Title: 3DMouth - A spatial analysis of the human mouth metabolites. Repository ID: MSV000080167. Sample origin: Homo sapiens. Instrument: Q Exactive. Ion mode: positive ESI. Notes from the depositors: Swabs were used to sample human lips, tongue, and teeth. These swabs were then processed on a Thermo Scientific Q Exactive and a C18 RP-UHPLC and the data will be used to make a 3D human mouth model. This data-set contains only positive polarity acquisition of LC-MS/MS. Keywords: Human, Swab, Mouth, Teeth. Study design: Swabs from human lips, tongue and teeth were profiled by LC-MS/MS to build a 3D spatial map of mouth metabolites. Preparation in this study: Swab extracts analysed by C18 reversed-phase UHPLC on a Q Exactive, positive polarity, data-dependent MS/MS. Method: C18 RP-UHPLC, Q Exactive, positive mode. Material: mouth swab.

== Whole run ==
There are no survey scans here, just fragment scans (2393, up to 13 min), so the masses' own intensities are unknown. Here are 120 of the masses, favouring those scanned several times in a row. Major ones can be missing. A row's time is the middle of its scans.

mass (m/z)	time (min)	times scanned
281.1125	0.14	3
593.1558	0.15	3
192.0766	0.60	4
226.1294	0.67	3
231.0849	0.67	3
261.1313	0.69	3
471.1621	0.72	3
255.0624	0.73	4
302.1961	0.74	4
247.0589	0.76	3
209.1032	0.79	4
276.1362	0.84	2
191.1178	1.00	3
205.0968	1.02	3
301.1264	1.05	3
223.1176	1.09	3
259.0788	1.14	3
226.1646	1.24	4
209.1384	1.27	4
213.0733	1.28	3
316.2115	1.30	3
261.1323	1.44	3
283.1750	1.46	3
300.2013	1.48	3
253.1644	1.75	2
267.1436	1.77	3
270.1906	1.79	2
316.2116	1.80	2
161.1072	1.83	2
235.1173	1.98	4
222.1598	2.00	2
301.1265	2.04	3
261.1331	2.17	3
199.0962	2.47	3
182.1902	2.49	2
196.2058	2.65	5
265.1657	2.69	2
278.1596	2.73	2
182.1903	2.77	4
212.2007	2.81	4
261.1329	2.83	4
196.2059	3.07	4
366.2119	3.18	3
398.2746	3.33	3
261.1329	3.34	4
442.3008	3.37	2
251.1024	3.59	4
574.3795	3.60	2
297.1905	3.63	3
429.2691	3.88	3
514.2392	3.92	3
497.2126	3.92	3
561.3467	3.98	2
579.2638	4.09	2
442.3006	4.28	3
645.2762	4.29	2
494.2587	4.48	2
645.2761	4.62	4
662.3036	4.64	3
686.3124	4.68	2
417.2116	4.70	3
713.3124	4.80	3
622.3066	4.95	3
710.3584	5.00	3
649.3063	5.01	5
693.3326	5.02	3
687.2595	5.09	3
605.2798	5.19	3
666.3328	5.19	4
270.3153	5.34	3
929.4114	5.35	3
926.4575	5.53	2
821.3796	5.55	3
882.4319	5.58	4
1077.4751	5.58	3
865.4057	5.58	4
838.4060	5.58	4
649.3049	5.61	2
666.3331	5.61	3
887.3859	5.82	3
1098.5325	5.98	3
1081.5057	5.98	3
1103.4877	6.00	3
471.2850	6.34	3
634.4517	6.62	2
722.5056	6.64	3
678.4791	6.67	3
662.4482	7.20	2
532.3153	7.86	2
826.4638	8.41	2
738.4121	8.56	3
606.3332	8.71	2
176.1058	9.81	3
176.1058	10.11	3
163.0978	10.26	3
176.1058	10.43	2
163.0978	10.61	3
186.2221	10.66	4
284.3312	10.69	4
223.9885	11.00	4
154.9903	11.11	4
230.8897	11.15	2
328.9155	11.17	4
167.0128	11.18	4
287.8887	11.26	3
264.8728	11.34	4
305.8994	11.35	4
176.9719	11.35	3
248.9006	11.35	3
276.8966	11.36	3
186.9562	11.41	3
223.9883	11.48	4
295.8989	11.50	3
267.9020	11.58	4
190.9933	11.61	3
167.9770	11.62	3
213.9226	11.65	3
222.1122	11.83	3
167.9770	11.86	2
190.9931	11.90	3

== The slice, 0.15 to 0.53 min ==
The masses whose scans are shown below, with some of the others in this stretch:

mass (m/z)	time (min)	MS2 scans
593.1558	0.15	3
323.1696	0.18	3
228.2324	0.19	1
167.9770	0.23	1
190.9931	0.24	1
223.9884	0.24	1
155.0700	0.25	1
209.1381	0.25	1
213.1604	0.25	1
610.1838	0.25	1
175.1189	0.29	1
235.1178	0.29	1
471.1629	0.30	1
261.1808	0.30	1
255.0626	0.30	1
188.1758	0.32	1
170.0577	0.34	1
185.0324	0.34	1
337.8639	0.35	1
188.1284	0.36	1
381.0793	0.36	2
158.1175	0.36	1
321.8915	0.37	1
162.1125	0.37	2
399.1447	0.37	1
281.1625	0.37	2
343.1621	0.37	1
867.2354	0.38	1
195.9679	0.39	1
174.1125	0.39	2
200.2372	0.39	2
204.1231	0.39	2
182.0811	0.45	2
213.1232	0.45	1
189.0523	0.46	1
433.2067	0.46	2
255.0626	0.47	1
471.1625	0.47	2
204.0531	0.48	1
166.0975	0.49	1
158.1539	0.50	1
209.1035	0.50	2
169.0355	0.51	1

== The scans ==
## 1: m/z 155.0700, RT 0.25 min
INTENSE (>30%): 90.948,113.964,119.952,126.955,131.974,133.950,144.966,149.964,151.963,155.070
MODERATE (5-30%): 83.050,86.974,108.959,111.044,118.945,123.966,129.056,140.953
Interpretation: Ion formula C8H11O3+; adduct and structure open. May be an in-source fragment. Some main peaks are unassigned, so the spectrum may be mixed.

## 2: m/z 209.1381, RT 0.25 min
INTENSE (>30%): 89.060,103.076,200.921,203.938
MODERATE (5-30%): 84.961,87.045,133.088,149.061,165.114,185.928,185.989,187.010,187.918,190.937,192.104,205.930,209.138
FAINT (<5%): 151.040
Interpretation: Ion formula C9H21O5+; adduct and structure open. Some main peaks are unassigned, so the spectrum may be mixed.

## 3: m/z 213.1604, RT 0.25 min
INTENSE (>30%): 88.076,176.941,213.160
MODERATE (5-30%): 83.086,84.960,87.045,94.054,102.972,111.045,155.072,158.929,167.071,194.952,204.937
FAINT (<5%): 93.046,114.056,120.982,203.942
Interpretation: Small ions: 88.076 C4H10NO+, 87.045 C4H7O2+, 83.086 C6H11+.

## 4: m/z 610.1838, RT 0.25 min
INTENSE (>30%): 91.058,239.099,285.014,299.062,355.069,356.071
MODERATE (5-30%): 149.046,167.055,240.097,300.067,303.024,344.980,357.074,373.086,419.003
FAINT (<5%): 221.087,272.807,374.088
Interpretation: Likely siloxane background ion. (p = 0.95)

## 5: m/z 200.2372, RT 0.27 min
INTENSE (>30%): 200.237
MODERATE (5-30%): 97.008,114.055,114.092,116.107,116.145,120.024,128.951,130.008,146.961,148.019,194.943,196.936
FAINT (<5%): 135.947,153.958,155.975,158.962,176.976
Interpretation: Ion formula probably C13H30N+.

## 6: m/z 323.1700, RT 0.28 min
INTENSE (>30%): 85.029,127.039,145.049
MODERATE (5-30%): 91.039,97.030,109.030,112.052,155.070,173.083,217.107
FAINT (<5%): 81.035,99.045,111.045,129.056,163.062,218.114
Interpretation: C14H27O8+; most likely C14H26O8 as [M+H]+. No structure assigned. (p = 0.74).
Fragment ions: 85.029 = C4H5O2+; 91.039 = C3H7O3+; 97.030 = C5H5O2+; 99.045 = C5H7O2+; 109.030 = C6H5O2+; 127.039 = C6H7O3+; 145.049 = C6H9O4+; 217.107 = C10H17O5+

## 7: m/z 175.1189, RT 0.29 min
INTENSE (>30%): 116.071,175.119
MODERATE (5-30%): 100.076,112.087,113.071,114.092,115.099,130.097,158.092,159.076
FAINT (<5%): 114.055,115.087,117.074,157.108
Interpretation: Likely Arginine, NC(N)=NCCCC(N)C(=O)O (C6H14N4O2, [M+H]+). (p = 0.73). Class: Carboxylic acids and derivatives.
Ranked candidates for C6H14N4O2 [M+H]+: 0.73 Arginine, NC(N)=NCCCC(N)C(=O)O; 0.27 not listed
Fragment ions: 100.076 = C5H10NO+; 112.087 = C5H10N3+; 113.071 = C5H9N2O+; 115.087 = C5H11N2O+; 116.071 = C5H10NO2+ from *CCCC(N)C(=O)O; 130.097 = C5H12N3O+; 157.108 = C6H13N4O+; 158.092 = C6H12N3O2+; 175.119 = precursor

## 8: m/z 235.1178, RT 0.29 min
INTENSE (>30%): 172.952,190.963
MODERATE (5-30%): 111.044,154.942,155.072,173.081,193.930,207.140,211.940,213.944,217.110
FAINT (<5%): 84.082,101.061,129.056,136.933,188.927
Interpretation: Ion formula C10H19O6+; adduct and structure open. This scan alone may not settle the call. Some main peaks are unassigned, so the spectrum may be mixed.

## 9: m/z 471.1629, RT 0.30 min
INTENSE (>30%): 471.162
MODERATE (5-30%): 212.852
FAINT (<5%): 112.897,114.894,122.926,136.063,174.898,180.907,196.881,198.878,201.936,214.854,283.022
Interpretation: Ion formula C20H32KO10+; adduct and structure open. This ion alone may not settle the call.

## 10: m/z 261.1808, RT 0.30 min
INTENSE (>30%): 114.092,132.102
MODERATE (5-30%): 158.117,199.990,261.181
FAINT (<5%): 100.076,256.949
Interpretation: Ion formula probably C12H25N2O4+. (p = 0.85).
Fragment ions: 114.092 = C6H12NO+; 132.102 = C6H14NO2+; 158.117 = C8H16NO2+; 261.181 = precursor

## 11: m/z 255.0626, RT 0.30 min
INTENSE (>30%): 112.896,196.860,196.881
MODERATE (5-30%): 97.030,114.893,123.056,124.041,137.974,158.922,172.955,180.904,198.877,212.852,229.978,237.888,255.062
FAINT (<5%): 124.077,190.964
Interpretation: Ion formula probably C10H16KO5+. This ion alone may not settle the call. Some main peaks are unassigned, so the spectrum may be mixed.

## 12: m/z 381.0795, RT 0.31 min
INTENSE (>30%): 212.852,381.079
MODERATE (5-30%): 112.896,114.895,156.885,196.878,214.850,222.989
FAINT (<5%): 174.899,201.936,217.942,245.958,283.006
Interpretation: Likely inorganic or metal-containing ion. (p = 0.80)

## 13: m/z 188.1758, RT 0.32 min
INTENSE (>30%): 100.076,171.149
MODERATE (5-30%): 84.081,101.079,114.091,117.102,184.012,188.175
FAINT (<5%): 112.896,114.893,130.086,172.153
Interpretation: [M+H]+ of C9H21N3O; a weak lead is N1-Acetylspermidine, CC(=O)NCCCNCCCCN or something close to it. (p = 0.53). Class: Carboximidic acids and derivatives.
Ranked candidates for C9H21N3O [M+H]+: 0.19 N1-Acetylspermidine, CC(=O)NCCCNCCCCN; 0.81 not listed
Fragment ions: 84.081 = C5H10N+; 100.076 = C5H10NO+; 114.091 = C6H12NO+; 117.102 = C5H13N2O+; 171.149 = C9H19N2O+; 188.175 = precursor

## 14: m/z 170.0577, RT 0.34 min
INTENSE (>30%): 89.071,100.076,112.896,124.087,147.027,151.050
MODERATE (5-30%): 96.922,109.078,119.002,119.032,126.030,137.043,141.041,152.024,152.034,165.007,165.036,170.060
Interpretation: Ion formula probably C9H9NNaO+. This ion alone may not settle the call. Some main peaks are unassigned, so the spectrum may be mixed.

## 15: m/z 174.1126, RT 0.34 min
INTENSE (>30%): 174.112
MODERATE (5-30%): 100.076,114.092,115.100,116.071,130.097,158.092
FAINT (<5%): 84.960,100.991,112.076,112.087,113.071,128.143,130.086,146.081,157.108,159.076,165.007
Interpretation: C8H16NO3+; most likely C8H15NO3 as [M+H]+. No structure assigned. (p = 0.73).
Ranked candidates for C8H15NO3 [M+H]+: 0.13 CC(=O)CC(C)NC(C)C(=O)O; 0.87 not listed
Fragment ions: 100.076 = C5H10NO+; 112.076 = C6H10NO+; 114.092 = C6H12NO+; 116.071 = C5H10NO2+; 130.086 = C6H12NO2+; 146.081 = C6H12NO3+; 174.112 = precursor

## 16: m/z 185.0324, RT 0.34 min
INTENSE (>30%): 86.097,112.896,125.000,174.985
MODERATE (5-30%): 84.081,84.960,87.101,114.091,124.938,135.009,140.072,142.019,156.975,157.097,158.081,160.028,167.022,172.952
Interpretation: No annotation.

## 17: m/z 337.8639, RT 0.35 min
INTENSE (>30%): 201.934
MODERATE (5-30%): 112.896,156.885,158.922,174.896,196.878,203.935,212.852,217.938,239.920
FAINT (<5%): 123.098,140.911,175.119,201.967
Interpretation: Likely inorganic or metal-containing ion. (p = 0.80)

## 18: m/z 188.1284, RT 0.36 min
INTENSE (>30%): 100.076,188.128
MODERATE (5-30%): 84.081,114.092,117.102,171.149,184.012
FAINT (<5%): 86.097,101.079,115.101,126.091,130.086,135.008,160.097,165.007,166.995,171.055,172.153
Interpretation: Ion formula probably C9H18NO3+. (p = 0.76).
Fragment ions: 84.081 = C5H10N+; 86.097 = C5H12N+; 100.076 = C5H10NO+; 114.092 = C6H12NO+; 126.091 = C7H12NO+; 130.086 = C6H12NO2+; 160.097 = C7H14NO3+; 188.128 = precursor

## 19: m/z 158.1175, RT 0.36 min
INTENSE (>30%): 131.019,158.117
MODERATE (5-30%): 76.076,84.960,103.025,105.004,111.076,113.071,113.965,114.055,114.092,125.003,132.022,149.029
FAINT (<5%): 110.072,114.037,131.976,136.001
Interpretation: Ion formula probably C8H16NO2+.

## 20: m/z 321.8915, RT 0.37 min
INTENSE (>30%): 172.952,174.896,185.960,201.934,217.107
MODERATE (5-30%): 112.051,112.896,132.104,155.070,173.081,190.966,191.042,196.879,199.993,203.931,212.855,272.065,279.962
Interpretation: Likely inorganic or metal-containing ion. This scan alone may not settle the call. (p = 0.75)

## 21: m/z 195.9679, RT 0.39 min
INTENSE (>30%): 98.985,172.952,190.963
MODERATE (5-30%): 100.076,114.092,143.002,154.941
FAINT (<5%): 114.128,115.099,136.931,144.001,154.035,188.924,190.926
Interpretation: Likely inorganic or metal-containing ion. (p = 0.80)

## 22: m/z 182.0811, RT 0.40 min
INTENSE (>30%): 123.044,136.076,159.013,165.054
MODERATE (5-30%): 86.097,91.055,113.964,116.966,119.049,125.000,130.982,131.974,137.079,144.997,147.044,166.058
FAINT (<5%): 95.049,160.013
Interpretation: Likely Tyrosine, NC(Cc1ccc(O)cc1)C(=O)O (C9H11NO3, [M+H]+). (p = 0.86). Class: Carboxylic acids and derivatives.
Ranked candidates for C9H11NO3 [M+H]+: 0.86 Tyrosine, NC(Cc1ccc(O)cc1)C(=O)O; 0.14 not listed
Fragment ions: 91.055 = C7H7+ benzyl/tropylium; 119.049 = C8H7O+; 123.044 = C7H7O2+; 136.076 = C8H10NO+ tyrosine immonium; 147.044 = C9H7O2+; 165.054 = C9H9O3+

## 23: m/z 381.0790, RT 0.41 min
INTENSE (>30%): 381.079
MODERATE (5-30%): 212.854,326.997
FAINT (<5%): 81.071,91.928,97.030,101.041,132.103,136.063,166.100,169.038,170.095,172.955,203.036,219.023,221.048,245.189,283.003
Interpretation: Likely inorganic or metal-containing ion. This scan alone may not settle the call. (p = 0.78)

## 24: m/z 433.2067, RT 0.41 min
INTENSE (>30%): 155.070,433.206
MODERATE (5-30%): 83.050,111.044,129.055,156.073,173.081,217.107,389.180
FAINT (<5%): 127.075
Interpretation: [M+H]+ of C20H32O10; best candidate, uncertain: 1,4,7,14,17,20-hexaoxacyclohexacosane-8,13,21,26-tetrone, O=C1CCCCC(=O)OCCOCCOC(=O)CCCCC(=O)OCCOCCO1. (p = 0.67). Class: Carboxylic acids and derivatives.
Ranked candidates for C20H32O10 [M+H]+: 0.67 1,4,7,14,17,20-hexaoxacyclohexacosane-8,13,21,26-tetrone, O=C1CCCCC(=O)OCCOCCOC(=O)CCCCC(=O)OCCOCCO1; 0.33 not listed
Fragment ions: 83.050 = C5H7O+; 111.044 = C6H7O2+; 127.075 = C7H11O2+; 129.055 = C6H9O3+; 173.081 = C8H13O4+; 217.107 = C10H17O5+; 389.180 = C18H29O9+; 433.206 = precursor

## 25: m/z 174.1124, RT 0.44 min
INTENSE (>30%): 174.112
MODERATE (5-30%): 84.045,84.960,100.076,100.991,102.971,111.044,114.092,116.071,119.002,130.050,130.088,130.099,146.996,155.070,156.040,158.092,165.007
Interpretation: C8H16NO3+; most likely C8H15NO3 as [M+H]+. No structure assigned. (p = 0.80).
Ranked candidates: 0.06 CC(=O)CC(C)NC(C)C(=O)O as [M+H]+; 0.05 (4,4-dimethylmorpholin-4-ium-2-yl) acetate, CC(=O)OC1C[N+](C)(C)CCO1 as [M]+; 0.89 not listed
Fragment ions: 84.045 = C4H6NO+; 100.076 = C5H10NO+; 111.044 = C6H7O2+; 114.092 = C6H12NO+; 116.071 = C5H10NO2+; 130.050 = C5H8NO3+; 130.088 = C6H12NO2+; 174.112 = precursor

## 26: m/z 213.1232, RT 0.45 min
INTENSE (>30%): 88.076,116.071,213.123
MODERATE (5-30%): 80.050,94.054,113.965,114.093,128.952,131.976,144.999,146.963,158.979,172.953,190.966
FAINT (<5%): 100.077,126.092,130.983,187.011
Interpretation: C10H17N2O3+; most likely C10H16N2O3 as [M+H]+. No structure assigned. (p = 0.81). Class: Carboxylic acids and derivatives.
Fragment ions: 80.050 = C5H6N+; 88.076 = C4H10NO+; 100.077 = C5H10NO+; 114.093 = C6H12NO+; 116.071 = C5H10NO2+; 126.092 = C7H12NO+; 213.123 = precursor

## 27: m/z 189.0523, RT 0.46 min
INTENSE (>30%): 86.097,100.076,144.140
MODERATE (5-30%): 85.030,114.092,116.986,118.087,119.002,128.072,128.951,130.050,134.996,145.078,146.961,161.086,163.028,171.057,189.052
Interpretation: Small ions: 130.050 C5H8NO3+, 85.030 C4H5O2+.

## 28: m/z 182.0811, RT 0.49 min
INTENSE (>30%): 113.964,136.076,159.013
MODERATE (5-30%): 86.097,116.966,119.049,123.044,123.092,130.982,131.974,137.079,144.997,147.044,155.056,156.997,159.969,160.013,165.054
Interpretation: Ion formula C9H12NO3+; adduct and structure open. Some main peaks are unassigned, so the spectrum may be mixed.

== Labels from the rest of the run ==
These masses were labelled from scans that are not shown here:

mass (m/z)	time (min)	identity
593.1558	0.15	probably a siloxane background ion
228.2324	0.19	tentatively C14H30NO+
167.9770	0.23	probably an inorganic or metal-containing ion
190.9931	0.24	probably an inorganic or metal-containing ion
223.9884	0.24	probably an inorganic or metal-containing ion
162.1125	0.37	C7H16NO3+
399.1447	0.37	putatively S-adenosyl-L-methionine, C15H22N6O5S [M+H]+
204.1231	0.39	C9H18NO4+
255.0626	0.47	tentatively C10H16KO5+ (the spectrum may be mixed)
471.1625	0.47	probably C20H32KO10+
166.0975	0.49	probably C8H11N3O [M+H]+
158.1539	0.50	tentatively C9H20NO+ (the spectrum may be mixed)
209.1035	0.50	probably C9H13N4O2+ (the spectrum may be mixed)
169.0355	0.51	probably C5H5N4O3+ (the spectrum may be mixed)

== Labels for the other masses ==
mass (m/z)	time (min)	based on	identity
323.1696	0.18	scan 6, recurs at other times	probably C14H26O8 [M+H]+ (perhaps background, or a peak's tail)
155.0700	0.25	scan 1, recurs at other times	probably C8H11O3+ (the spectrum may be mixed) (perhaps background, or a peak's tail)
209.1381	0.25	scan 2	probably C9H21O5+ (the spectrum may be mixed)
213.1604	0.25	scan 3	unknown
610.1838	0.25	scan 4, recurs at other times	probably a siloxane background ion (perhaps background, or a peak's tail)
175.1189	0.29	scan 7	likely Arginine, C6H14N4O2 [M+H]+
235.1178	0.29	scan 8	probably C10H19O6+ (the spectrum may be mixed)
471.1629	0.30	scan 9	probably C20H32KO10+
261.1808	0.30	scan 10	tentatively C12H25N2O4+
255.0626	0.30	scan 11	tentatively C10H16KO5+ (the spectrum may be mixed)
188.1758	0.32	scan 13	tentatively N1-Acetylspermidine or an isomer, C9H21N3O [M+H]+
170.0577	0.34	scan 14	tentatively C9H9NNaO+ (the spectrum may be mixed)
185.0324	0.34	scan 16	unknown
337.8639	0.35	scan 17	probably an inorganic or metal-containing ion
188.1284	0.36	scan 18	tentatively C9H18NO3+
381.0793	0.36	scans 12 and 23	probably an inorganic or metal-containing ion
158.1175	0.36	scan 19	tentatively C8H16NO2+
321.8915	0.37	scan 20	probably an inorganic or metal-containing ion
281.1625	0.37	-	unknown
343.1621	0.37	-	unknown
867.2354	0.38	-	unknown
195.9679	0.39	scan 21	probably an inorganic or metal-containing ion
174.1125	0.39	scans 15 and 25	probably C8H15NO3 [M+H]+
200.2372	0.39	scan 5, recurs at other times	tentatively C13H30N+ (perhaps background, or a peak's tail)
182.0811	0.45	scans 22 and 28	likely Tyrosine, C9H11NO3 [M+H]+
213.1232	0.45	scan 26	probably C10H16N2O3 [M+H]+
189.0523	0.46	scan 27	unknown
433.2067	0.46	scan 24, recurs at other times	tentatively 1,4,7,14,17,20-hexaoxacyclohexacosane-8,13,21,26-tetrone, C20H32O10 [M+H]+, usually a lab contaminant (perhaps background, or a peak's tail)
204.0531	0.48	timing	probably [M+K]+ of the molecule that gives 166.0975 (C8H11N3O)

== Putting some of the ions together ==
- At 0.49 min, 2 masses probably come from one molecule, C8H11N3O: 166.0975 [M+H]+ and 204.0531 [M+K]+.